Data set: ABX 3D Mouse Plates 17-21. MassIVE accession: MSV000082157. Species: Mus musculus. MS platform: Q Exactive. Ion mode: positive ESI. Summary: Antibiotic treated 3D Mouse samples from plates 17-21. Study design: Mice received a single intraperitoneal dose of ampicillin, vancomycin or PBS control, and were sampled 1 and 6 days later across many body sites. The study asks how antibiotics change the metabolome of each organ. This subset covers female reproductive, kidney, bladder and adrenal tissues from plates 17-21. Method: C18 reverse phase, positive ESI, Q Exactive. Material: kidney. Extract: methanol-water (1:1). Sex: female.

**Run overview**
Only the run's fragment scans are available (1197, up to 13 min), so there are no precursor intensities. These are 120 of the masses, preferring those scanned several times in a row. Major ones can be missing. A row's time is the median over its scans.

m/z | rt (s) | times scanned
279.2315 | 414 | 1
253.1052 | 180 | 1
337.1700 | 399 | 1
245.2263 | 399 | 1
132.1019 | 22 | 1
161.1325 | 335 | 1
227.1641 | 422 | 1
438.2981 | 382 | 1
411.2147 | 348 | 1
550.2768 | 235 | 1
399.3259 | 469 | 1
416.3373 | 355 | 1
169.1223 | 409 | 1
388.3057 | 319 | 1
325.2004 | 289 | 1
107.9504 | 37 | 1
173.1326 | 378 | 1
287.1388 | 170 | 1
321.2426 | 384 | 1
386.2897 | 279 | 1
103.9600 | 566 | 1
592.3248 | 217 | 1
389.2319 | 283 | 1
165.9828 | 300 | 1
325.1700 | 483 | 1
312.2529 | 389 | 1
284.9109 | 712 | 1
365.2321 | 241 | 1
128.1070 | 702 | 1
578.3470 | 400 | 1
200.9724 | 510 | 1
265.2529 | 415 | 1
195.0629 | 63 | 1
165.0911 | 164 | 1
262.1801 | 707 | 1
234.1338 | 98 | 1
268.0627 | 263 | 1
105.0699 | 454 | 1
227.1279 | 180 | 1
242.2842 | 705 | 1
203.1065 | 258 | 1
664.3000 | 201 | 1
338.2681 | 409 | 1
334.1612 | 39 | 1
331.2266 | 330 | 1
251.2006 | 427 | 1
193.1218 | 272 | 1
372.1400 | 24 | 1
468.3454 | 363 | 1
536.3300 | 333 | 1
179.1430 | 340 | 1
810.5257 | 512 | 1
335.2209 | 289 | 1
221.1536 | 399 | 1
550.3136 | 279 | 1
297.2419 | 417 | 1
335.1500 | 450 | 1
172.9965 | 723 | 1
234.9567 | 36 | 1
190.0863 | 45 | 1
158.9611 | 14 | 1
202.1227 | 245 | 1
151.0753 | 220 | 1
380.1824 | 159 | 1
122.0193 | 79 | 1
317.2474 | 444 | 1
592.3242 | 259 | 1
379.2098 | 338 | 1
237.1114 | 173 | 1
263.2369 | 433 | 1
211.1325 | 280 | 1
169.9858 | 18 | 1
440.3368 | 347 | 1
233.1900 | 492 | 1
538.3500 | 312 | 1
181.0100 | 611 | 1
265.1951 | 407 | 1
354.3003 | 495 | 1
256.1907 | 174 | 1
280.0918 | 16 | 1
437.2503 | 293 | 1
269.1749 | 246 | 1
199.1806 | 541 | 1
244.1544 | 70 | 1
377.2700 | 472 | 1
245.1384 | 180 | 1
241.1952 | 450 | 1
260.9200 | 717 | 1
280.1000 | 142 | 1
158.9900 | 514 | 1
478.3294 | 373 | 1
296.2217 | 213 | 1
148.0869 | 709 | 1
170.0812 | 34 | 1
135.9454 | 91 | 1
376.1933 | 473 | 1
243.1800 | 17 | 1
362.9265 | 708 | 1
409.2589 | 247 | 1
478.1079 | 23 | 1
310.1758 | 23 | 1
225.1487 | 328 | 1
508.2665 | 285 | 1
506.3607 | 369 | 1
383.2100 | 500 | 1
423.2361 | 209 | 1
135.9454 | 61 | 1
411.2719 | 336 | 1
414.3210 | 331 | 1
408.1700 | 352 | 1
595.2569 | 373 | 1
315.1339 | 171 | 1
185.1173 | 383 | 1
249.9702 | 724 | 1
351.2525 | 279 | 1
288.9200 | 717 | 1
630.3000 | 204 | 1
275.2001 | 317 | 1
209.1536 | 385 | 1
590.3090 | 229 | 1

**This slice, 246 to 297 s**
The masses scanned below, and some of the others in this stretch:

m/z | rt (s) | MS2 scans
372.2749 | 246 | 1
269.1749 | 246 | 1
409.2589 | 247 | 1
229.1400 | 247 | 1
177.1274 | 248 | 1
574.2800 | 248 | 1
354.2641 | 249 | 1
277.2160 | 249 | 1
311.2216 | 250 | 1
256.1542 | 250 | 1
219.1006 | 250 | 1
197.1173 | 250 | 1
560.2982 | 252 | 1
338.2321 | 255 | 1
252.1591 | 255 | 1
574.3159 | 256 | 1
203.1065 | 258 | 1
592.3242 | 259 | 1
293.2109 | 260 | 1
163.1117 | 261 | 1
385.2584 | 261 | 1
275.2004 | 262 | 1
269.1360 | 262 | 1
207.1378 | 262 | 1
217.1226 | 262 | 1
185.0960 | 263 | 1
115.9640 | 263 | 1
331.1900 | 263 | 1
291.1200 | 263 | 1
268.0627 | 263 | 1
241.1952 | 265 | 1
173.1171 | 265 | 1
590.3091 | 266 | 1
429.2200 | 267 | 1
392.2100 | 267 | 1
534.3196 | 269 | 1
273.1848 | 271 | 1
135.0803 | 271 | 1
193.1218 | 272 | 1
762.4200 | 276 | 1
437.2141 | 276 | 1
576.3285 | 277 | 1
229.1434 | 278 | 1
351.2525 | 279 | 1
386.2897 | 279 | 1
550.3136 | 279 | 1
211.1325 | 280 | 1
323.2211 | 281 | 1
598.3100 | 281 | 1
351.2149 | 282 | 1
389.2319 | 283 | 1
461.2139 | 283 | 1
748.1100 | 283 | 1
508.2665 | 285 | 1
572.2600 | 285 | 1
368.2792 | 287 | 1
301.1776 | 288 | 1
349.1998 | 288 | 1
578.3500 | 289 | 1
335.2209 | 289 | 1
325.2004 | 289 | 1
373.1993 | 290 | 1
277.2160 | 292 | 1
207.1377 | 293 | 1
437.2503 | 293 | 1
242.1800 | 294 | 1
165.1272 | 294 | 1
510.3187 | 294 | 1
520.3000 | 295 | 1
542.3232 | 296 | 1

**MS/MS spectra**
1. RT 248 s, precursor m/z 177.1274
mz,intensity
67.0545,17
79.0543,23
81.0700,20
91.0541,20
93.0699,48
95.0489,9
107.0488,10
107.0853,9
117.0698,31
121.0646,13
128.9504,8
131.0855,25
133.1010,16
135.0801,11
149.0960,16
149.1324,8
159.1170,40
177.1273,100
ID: The ion is C12H17O+.
Peak formulas, by exact mass: 177.1273: precursor; 159.1170: C12H15+ (loss of H2O); 149.1324: C11H17+ (loss of CO); 149.0960: C10H13O+ (loss of C2H4); 135.0801: C9H11O+ (loss of C3H6); 133.1010: C10H13+ (loss of C2H4O); 131.0855: C10H11+ (loss of C2H6O); 121.0646: C8H9O+ (loss of C4H8); 117.0698: C9H9+ (loss of C3H8O); 107.0853: C8H11+ (loss of C4H6O); 107.0488: C7H7O+ (loss of C5H10); 95.0489: C6H7O+ (loss of C6H10); 93.0699: C7H9+ (loss of C5H8O); 91.0541: C7H7+ (loss of C5H10O); 81.0700: C6H9+ (loss of C6H8O); 79.0543: C6H7+ (loss of C6H10O); 67.0545: C5H7+ (loss of C7H10O)

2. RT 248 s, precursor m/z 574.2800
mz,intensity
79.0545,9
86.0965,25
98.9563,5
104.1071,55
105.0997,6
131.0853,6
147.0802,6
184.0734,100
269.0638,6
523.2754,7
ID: Low-mass fragments fit 131.0853 C10H11+, 104.1071 C5H14NO+, 86.0965 C5H12N+, 79.0545 C6H7+. Possible markers: 104.1071 (choline).

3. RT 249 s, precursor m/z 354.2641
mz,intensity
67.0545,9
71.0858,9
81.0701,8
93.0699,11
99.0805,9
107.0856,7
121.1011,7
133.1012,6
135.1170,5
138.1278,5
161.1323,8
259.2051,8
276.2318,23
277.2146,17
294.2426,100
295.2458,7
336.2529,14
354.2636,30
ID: The ion is C20H36NO4+.
Peak formulas, by exact mass: 354.2636: precursor; 336.2529: C20H34NO3+ (loss of H2O); 294.2426: C18H32NO2+ (loss of C2H4O2); 276.2318: C18H30NO+ (loss of C2H6O3); 259.2051: C18H27O+; 161.1323: C12H17+ (loss of C8H19NO4); 138.1278: C9H16N+; 135.1170: C10H15+; 133.1012: C10H13+; 121.1011: C9H13+; 107.0856: C8H11+; 99.0805: C6H11O+; 93.0699: C7H9+; 81.0701: C6H9+; 71.0858: C5H11+; 67.0545: C5H7+

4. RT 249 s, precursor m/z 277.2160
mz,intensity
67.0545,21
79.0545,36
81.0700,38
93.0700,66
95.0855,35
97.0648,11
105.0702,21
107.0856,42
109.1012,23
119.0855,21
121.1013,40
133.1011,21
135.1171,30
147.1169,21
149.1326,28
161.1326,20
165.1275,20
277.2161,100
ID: The ion is C18H29O2+.
Peak formulas, by exact mass: 277.2161: precursor; 165.1275: C11H17O+ (loss of C7H12O); 161.1326: C12H17+ (loss of C6H12O2); 149.1326: C11H17+ (loss of C7H12O2); 147.1169: C11H15+ (loss of C7H14O2); 135.1171: C10H15+ (loss of C8H14O2); 133.1011: C10H13+ (loss of C8H16O2); 121.1013: C9H13+ (loss of C9H16O2); 119.0855: C9H11+ (loss of C9H18O2); 109.1012: C8H13+ (loss of C10H16O2); 107.0856: C8H11+ (loss of C10H18O2); 105.0702: C8H9+ (loss of C10H20O2); 97.0648: C6H9O+ (loss of C12H20O); 95.0855: C7H11+ (loss of C11H18O2); 93.0700: C7H9+ (loss of C11H20O2); 81.0700: C6H9+ (loss of C12H20O2); 79.0545: C6H7+ (loss of C12H22O2); 67.0545: C5H7+

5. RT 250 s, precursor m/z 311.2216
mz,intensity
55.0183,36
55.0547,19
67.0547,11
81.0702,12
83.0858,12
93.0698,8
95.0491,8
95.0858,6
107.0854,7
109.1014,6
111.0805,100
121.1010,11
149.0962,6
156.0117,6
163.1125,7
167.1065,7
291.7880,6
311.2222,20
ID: The ion is C18H31O4+. This ion alone may not settle the call.
Peak formulas, by exact mass: 311.2222: precursor; 167.1065: C10H15O2+ (loss of C8H16O2); 163.1125: C11H15O+ (loss of C7H16O3); 149.0962: C10H13O+ (loss of C8H18O3); 121.1010: C9H13+ (loss of C9H18O4); 111.0805: C7H11O+; 109.1014: C8H13+; 107.0854: C8H11+; 95.0858: C7H11+; 95.0491: C6H7O+; 93.0698: C7H9+; 83.0858: C6H11+; 81.0702: C6H9+; 67.0547: C5H7+; 55.0547: C4H7+; 55.0183: C3H3O+

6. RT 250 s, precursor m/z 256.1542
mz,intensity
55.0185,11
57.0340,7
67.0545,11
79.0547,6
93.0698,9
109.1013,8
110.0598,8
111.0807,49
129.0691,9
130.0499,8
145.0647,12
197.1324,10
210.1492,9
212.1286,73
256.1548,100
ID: Ion formula probably C13H22NO4+.
Candidates for C13H21NO4 [M+H]+, with the chance of each: CC(C)(C)OC(=O)NC12CCC(C=O)(CC1)OC2, p=13%; something else, p=87%
Peak formulas, by exact mass: 256.1548: precursor; 212.1286: C11H18NO3+ (loss of C2H4O); 210.1492: C12H20NO2+ (loss of CH2O2); 145.0647: C10H9O+; 130.0499: C5H8NO3+ (loss of C8H14O); 129.0691: C10H9+; 111.0807: C7H11O+ (loss of C6H11NO3); 110.0598: C6H8NO+ (loss of C7H14O3); 109.1013: C8H13+ (loss of C5H9NO4); 93.0698: C7H9+ (loss of C6H13NO4); 79.0547: C6H7+ (loss of C7H15NO4); 67.0545: C5H7+ (loss of C8H15NO4); 57.0340: C3H5O+ (loss of C10H17NO3); 55.0185: C3H3O+

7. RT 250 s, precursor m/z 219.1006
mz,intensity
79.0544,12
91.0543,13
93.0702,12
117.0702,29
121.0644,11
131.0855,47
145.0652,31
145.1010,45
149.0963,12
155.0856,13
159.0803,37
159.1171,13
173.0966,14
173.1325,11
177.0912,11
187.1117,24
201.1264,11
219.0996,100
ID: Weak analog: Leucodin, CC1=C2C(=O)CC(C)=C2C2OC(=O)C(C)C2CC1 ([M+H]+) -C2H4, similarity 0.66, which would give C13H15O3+. Neutral losses: C2H2O to 177.0912, C2H4O2 to 159.0803, CH2O2 + H2O to 155.0856, C2H2O3 to 145.1010. Low-mass fragments fit 159.1171 C12H15+, 155.0856 C12H11+, 149.0963 C10H13O+, 145.1010 C11H13+, 131.0855 C10H11+, 121.0644 C8H9O+, 117.0702 C9H9+, 93.0702 C7H9+, 91.0543 C7H7+, 79.0544 C6H7+. Possible markers: 91.0543 (benzyl or tropylium).

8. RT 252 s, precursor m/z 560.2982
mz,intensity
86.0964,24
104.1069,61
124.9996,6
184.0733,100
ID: Ranked ion formulas (unconfirmed): C27H47NO9P+ 0.80; C32H43NNaO6+ 0.12. Top candidate: [M+H]+ of C27H46NO9P. Under C27H47NO9P+: assigned ions: 184.0733 C5H15NO4P+, 124.9996 C2H6O4P+, 104.1069 C5H14NO+, 86.0964 C5H12N+.

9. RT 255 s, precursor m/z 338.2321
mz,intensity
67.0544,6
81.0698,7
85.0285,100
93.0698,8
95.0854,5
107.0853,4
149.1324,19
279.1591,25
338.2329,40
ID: The ion is C19H32NO4+. Class: Fatty Acyls.
Peak formulas, by exact mass: 338.2329: precursor; 279.1591: C16H23O4+ (loss of C3H9N); 149.1324: C11H17+ (loss of C8H15NO4); 107.0853: C8H11+; 95.0854: C7H11+; 93.0698: C7H9+; 85.0285: C4H5O2+; 81.0698: C6H9+; 67.0544: C5H7+

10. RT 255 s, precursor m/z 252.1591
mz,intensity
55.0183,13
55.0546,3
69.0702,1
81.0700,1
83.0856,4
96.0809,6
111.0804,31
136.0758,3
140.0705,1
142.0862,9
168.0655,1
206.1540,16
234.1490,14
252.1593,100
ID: Ion C14H22NO3+, likely [M+H]+ of C14H21NO3; structure open.
Peak formulas, by exact mass: 252.1593: precursor; 234.1490: C14H20NO2+ (loss of H2O); 206.1540: C13H20NO+ (loss of CH2O2); 168.0655: C8H10NO3+ (loss of C6H12); 142.0862: C7H12NO2+ (loss of C7H10O); 140.0705: C7H10NO2+ (loss of C7H12O); 136.0758: C8H10NO+ (loss of C6H12O2); 111.0804: C7H11O+ (loss of C7H11NO2); 96.0809: C6H10N+ (loss of C8H12O3); 83.0856: C6H11+ (loss of C8H11NO3); 81.0700: C6H9+ (loss of C8H13NO3); 69.0702: C5H9+ (loss of C9H13NO3); 55.0546: C4H7+ (loss of C10H15NO3); 55.0183: C3H3O+ (loss of C11H19NO2)

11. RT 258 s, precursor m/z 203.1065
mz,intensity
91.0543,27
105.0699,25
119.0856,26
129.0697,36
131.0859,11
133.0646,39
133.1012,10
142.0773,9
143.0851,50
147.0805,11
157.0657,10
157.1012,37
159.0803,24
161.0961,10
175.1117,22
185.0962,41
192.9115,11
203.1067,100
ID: The ion is C13H15O2+.
Peak formulas, by exact mass: 203.1067: precursor; 185.0962: C13H13O+ (loss of H2O); 175.1117: C12H15O+ (loss of CO); 161.0961: C11H13O+ (loss of C2H2O); 159.0803: C11H11O+ (loss of C2H4O); 157.1012: C12H13+ (loss of CH2O2); 157.0657: C11H9O+ (loss of C2H6O); 147.0805: C10H11O+ (loss of C3H4O); 143.0851: C11H11+ (loss of C2H4O2); 142.0773: C11H10+•; 133.1012: C10H13+ (loss of C3H2O2); 133.0646: C9H9O+ (loss of C4H6O); 131.0859: C10H11+ (loss of C3H4O2); 129.0697: C10H9+ (loss of C3H6O2); 119.0856: C9H11+ (loss of C4H4O2); 105.0699: C8H9+ (loss of C5H6O2); 91.0543: C7H7+ (loss of C6H8O2)

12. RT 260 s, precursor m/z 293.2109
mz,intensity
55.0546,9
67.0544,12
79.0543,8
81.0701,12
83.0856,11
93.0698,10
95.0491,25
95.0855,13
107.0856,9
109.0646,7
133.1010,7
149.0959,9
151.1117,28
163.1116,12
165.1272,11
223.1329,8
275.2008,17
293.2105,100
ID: The ion is C18H29O3+.
Peak formulas, by exact mass: 293.2105: precursor; 275.2008: C18H27O2+ (loss of H2O); 223.1329: C13H19O3+ (loss of C5H10); 165.1272: C11H17O+ (loss of C7H12O2); 163.1116: C11H15O+ (loss of C7H14O2); 151.1117: C10H15O+ (loss of C8H14O2); 149.0959: C10H13O+ (loss of C8H16O2); 133.1010: C10H13+ (loss of C8H16O3); 109.0646: C7H9O+ (loss of C11H20O2); 107.0856: C8H11+ (loss of C10H18O3); 95.0855: C7H11+ (loss of C11H18O3); 95.0491: C6H7O+ (loss of C12H22O2); 93.0698: C7H9+; 83.0856: C6H11+; 81.0701: C6H9+; 79.0543: C6H7+; 67.0544: C5H7+; 55.0546: C4H7+

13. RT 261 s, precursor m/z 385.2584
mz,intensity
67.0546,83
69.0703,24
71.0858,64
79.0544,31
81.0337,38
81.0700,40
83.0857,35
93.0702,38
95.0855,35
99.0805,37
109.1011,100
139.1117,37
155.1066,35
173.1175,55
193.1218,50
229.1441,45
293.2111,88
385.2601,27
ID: Tentatively the lipid MG 18:3;O2 (C21H36O6, [M+H]+).
Peak formulas, by exact mass: 385.2601: precursor; 293.2111: C18H29O3+ (loss of C3H8O3); 229.1441: C12H21O4+ (loss of C9H16O2); 193.1218: C12H17O2+ (loss of C9H20O4); 173.1175: C9H17O3+; 155.1066: C9H15O2+; 139.1117: C9H15O+; 109.1011: C8H13+; 99.0805: C6H11O+; 95.0855: C7H11+; 93.0702: C7H9+; 83.0857: C6H11+; 81.0700: C6H9+; 81.0337: C5H5O+; 79.0544: C6H7+; 71.0858: C5H11+; 69.0703: C5H9+; 67.0546: C5H7+

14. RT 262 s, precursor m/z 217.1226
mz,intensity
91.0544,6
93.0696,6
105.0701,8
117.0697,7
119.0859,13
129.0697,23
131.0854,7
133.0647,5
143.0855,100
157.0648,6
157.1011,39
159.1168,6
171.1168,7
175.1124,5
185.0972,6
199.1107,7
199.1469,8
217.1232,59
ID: The ion is C14H17O2+.
Peak formulas, by exact mass: 217.1232: precursor; 175.1124: C12H15O+ (loss of C2H2O); 171.1168: C13H15+ (loss of CH2O2); 159.1168: C12H15+ (loss of C2H2O2); 157.1011: C12H13+ (loss of C2H4O2); 157.0648: C11H9O+ (loss of C3H8O); 143.0855: C11H11+ (loss of C3H6O2); 133.0647: C9H9O+ (loss of C5H8O); 131.0854: C10H11+ (loss of C4H6O2); 129.0697: C10H9+ (loss of C4H8O2); 119.0859: C9H11+ (loss of C5H6O2); 117.0697: C9H9+ (loss of C5H8O2); 105.0701: C8H9+ (loss of C6H8O2); 93.0696: C7H9+ (loss of C7H8O2); 91.0544: C7H7+ (loss of C7H10O2)

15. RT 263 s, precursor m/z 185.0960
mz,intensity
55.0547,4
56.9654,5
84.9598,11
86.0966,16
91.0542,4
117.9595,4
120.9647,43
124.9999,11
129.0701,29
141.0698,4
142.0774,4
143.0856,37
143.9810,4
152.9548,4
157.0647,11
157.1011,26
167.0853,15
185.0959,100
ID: Neutral losses: H2O to 167.0853, CO to 157.1011, C2H4 to 157.0647, C2H2O to 143.0856. Low-mass fragments fit 157.1011 C12H13+, 143.0856 C11H11+, 141.0698 C11H9+, 129.0701 C10H9+, 91.0542 C7H7+, 55.0547 C4H7+.

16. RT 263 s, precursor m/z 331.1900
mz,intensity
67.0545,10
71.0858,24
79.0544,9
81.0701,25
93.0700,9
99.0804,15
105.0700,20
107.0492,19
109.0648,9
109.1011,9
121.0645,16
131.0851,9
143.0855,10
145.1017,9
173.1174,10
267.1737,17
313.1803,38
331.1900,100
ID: The ion is C20H27O4+.
Peak formulas, by exact mass: 331.1900: precursor; 313.1803: C20H25O3+ (loss of H2O); 267.1737: C19H23O+ (loss of CH2O2 + H2O); 173.1174: C9H17O3+ (loss of C11H10O); 145.1017: C11H13+ (loss of C9H14O4); 143.0855: C11H11+ (loss of C9H16O4); 131.0851: C10H11+; 121.0645: C8H9O+; 109.1011: C8H13+; 109.0648: C7H9O+; 107.0492: C7H7O+; 105.0700: C8H9+; 99.0804: C6H11O+; 93.0700: C7H9+; 81.0701: C6H9+; 79.0544: C6H7+; 71.0858: C5H11+; 67.0545: C5H7+

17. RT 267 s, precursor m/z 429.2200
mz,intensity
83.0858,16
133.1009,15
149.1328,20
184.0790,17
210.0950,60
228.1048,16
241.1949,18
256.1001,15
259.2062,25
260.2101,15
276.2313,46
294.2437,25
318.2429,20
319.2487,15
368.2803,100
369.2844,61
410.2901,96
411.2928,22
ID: Low-mass fragments fit 149.1328 C11H17+, 133.1009 C10H13+, 83.0858 C6H11+.

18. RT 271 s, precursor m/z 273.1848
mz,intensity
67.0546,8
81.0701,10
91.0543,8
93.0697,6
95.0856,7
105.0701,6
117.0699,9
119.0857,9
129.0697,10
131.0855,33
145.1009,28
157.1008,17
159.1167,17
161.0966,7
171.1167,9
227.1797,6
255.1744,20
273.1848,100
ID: The ion is C18H25O2+.
Peak formulas, by exact mass: 273.1848: precursor; 255.1744: C18H23O+ (loss of H2O); 227.1797: C17H23+ (loss of CH2O2); 171.1167: C13H15+ (loss of C5H10O2); 161.0966: C11H13O+ (loss of C7H12O); 159.1167: C12H15+ (loss of C6H10O2); 157.1008: C12H13+ (loss of C6H12O2); 145.1009: C11H13+ (loss of C7H12O2); 131.0855: C10H11+ (loss of C8H14O2); 129.0697: C10H9+ (loss of C8H16O2); 119.0857: C9H11+ (loss of C9H14O2); 117.0699: C9H9+ (loss of C9H16O2); 105.0701: C8H9+ (loss of C10H16O2); 95.0856: C7H11+ (loss of C11H14O2); 93.0697: C7H9+ (loss of C11H16O2); 91.0543: C7H7+ (loss of C11H18O2); 81.0701: C6H9+ (loss of C12H16O2); 67.0546: C5H7+

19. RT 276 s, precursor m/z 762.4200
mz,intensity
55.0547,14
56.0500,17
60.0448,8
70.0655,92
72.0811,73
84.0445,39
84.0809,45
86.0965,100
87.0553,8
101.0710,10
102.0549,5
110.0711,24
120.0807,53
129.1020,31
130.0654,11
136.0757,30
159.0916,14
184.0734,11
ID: Low-mass fragments fit 159.0916 C10H11N2+, 136.0757 C8H10NO+, 130.0654 C9H8N+, 129.1020 C6H13N2O+, 120.0807 C8H10N+, 110.0711 C5H8N3+, 102.0549 C4H8NO2+, 101.0710 C4H9N2O+, 87.0553 C3H7N2O+, 86.0965 C5H12N+, 84.0809 C5H10N+, 84.0445 C4H6NO+, 72.0811 C4H10N+, 70.0655 C4H8N+, 60.0448 C2H6NO+, 56.0500 C3H6N+, 55.0547 C4H7+. Possible markers: 136.0757 (tyrosine immonium), 120.0807 (phenylalanine immonium), 110.0711 (histidine immonium).

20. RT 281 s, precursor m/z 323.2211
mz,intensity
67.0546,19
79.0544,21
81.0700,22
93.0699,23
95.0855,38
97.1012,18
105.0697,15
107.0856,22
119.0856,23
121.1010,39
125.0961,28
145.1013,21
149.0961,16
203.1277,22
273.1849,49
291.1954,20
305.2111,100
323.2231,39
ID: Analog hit: FA 18:3;O2 | [M+H-H2O]+ | delta +30.0106 | +CH2O. 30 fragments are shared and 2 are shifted. Ion formula C19H31O4+. The formula is firmer than the structure.
Peak formulas, by exact mass: 323.2231: precursor; 305.2111: C19H29O3+ (loss of H2O); 149.0961: C10H13O+ (loss of C9H18O3); 145.1013: C11H13+ (loss of C8H18O4); 125.0961: C8H13O+ (loss of C11H18O3); 121.1010: C9H13+; 119.0856: C9H11+; 107.0856: C8H11+; 105.0697: C8H9+; 97.1012: C7H13+; 95.0855: C7H11+; 93.0699: C7H9+; 81.0700: C6H9+; 79.0544: C6H7+; 67.0546: C5H7+

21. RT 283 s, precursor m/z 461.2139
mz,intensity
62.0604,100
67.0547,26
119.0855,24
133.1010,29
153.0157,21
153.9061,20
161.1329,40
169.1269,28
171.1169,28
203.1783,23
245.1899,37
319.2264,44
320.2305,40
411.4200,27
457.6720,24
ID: Low-mass fragments fit 171.1169 C13H15+, 161.1329 C12H17+, 133.1010 C10H13+, 119.0855 C9H11+, 67.0547 C5H7+, 62.0604 C2H8NO+.

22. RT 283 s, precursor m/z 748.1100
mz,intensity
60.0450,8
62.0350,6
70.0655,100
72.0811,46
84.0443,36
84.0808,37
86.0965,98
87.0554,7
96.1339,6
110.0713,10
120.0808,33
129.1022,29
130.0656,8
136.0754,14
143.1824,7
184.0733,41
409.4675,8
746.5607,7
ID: Low-mass fragments fit 136.0754 C8H10NO+, 130.0656 C9H8N+, 129.1022 C6H13N2O+, 120.0808 C8H10N+, 110.0713 C5H8N3+, 87.0554 C3H7N2O+, 86.0965 C5H12N+, 84.0808 C5H10N+, 84.0443 C4H6NO+, 72.0811 C4H10N+, 70.0655 C4H8N+, 60.0450 C2H6NO+. Possible markers: 120.0808 (phenylalanine immonium), 84.0808 (lysine or pipecolate immonium), 84.0443 (glutamate or glutamine fragment).

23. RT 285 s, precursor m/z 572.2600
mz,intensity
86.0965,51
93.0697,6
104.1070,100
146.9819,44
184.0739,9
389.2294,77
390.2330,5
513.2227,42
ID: Ranked ion formulas (unconfirmed): C25H44NNaO10P+ 0.78. Top candidate: [M+Na]+ of C25H44NO10P. Under C25H44NNaO10P+: assigned ions: 513.2227 C23H39NaO9P+, 146.9819 C2H5NaO4P+, 104.1070 C5H14NO+, 93.0697 C7H9+, 86.0965 C5H12N+.

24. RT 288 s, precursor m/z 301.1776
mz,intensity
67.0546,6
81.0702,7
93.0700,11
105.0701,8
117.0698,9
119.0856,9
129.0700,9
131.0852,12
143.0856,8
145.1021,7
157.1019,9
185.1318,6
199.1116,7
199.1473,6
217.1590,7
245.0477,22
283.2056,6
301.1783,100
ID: Low-mass fragments fit 131.0852 C10H11+, 119.0856 C9H11+, 117.0698 C9H9+, 105.0701 C8H9+, 93.0700 C7H9+, 81.0702 C6H9+, 67.0546 C5H7+.

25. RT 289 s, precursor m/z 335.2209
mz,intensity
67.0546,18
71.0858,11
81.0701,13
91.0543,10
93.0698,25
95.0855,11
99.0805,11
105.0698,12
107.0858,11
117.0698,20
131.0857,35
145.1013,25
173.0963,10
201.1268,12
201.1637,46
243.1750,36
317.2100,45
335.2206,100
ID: Ion formula probably C20H31O4+.
Peak formulas, by exact mass: 335.2206: precursor; 317.2100: C20H29O3+ (loss of H2O); 243.1750: C17H23O+ (loss of C3H8O3); 201.1637: C15H21+ (loss of C5H10O4); 201.1268: C14H17O+ (loss of C6H14O3); 173.0963: C12H13O+ (loss of C8H18O3); 145.1013: C11H13+ (loss of C9H18O4); 131.0857: C10H11+; 117.0698: C9H9+; 107.0858: C8H11+; 105.0698: C8H9+; 99.0805: C6H11O+; 95.0855: C7H11+; 93.0698: C7H9+; 91.0543: C7H7+; 81.0701: C6H9+; 71.0858: C5H11+; 67.0546: C5H7+

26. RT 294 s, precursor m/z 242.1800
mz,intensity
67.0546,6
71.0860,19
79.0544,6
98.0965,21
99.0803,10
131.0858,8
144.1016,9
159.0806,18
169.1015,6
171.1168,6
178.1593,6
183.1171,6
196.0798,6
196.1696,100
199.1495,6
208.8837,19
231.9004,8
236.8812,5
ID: Low-mass fragments fit 169.1015 C13H13+.

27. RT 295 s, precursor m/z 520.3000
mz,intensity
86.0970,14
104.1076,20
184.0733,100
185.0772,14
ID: Low-mass fragments fit 104.1076 C5H14NO+, 86.0970 C5H12N+. Possible markers: 104.1076 (choline).

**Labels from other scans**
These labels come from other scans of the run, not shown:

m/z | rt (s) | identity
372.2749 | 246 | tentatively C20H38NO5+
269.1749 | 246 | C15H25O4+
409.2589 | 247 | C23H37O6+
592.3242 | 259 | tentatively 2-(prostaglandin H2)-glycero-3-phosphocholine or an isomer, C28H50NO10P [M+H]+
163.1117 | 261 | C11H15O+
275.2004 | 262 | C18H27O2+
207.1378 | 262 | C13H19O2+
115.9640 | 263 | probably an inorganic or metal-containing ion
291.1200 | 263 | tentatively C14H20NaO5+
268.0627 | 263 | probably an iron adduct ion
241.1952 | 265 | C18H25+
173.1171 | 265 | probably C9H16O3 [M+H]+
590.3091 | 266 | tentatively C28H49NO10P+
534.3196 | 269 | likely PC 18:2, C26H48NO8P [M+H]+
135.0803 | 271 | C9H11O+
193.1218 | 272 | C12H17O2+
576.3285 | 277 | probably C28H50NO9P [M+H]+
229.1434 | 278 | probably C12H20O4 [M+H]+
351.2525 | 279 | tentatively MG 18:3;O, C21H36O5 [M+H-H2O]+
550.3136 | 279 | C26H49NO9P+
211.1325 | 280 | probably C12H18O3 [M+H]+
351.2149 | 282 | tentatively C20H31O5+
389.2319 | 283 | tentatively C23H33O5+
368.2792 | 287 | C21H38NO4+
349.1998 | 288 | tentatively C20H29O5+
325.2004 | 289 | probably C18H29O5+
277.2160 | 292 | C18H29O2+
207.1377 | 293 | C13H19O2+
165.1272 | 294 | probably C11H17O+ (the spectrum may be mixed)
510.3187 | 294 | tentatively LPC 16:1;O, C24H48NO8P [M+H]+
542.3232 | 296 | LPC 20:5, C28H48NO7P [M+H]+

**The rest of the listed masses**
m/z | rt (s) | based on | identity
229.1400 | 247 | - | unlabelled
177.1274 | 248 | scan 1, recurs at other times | C12H17O+ (perhaps background, or a peak's tail)
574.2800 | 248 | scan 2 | unlabelled
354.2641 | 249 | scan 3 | C20H36NO4+
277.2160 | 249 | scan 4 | C18H29O2+
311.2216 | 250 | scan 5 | probably C18H31O4+
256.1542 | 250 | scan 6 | tentatively C13H22NO4+
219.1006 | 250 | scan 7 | unlabelled
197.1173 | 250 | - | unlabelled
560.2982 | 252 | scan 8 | unlabelled
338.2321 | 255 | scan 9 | C19H32NO4+
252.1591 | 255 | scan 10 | probably C14H21NO3 [M+H]+
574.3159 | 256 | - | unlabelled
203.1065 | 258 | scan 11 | C13H15O2+
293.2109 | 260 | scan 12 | C18H29O3+
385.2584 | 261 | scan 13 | tentatively MG 18:3;O2, C21H36O6 [M+H]+
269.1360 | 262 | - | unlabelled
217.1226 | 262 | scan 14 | C14H17O2+
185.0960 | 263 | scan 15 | unlabelled
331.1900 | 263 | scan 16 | C20H27O4+
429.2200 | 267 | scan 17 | unlabelled
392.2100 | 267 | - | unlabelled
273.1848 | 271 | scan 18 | C18H25O2+
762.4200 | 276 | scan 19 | unlabelled
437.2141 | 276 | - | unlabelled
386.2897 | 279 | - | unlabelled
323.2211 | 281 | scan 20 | C19H31O4+
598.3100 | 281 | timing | probably [M+Na]+ of the molecule that gives 576.3285 (C28H50NO9P)
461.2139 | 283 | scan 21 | unlabelled
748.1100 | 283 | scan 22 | unlabelled
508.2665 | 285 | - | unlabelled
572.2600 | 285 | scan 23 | unlabelled
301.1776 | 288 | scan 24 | unlabelled
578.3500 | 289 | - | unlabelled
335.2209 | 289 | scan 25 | tentatively C20H31O4+
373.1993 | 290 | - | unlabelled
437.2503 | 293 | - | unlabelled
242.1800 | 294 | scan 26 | unlabelled
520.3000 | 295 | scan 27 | unlabelled

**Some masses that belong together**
- At 277 s, 2 masses probably come from one molecule, C28H50NO9P: 576.3285 [M+H]+ and 598.3100 [M+Na]+.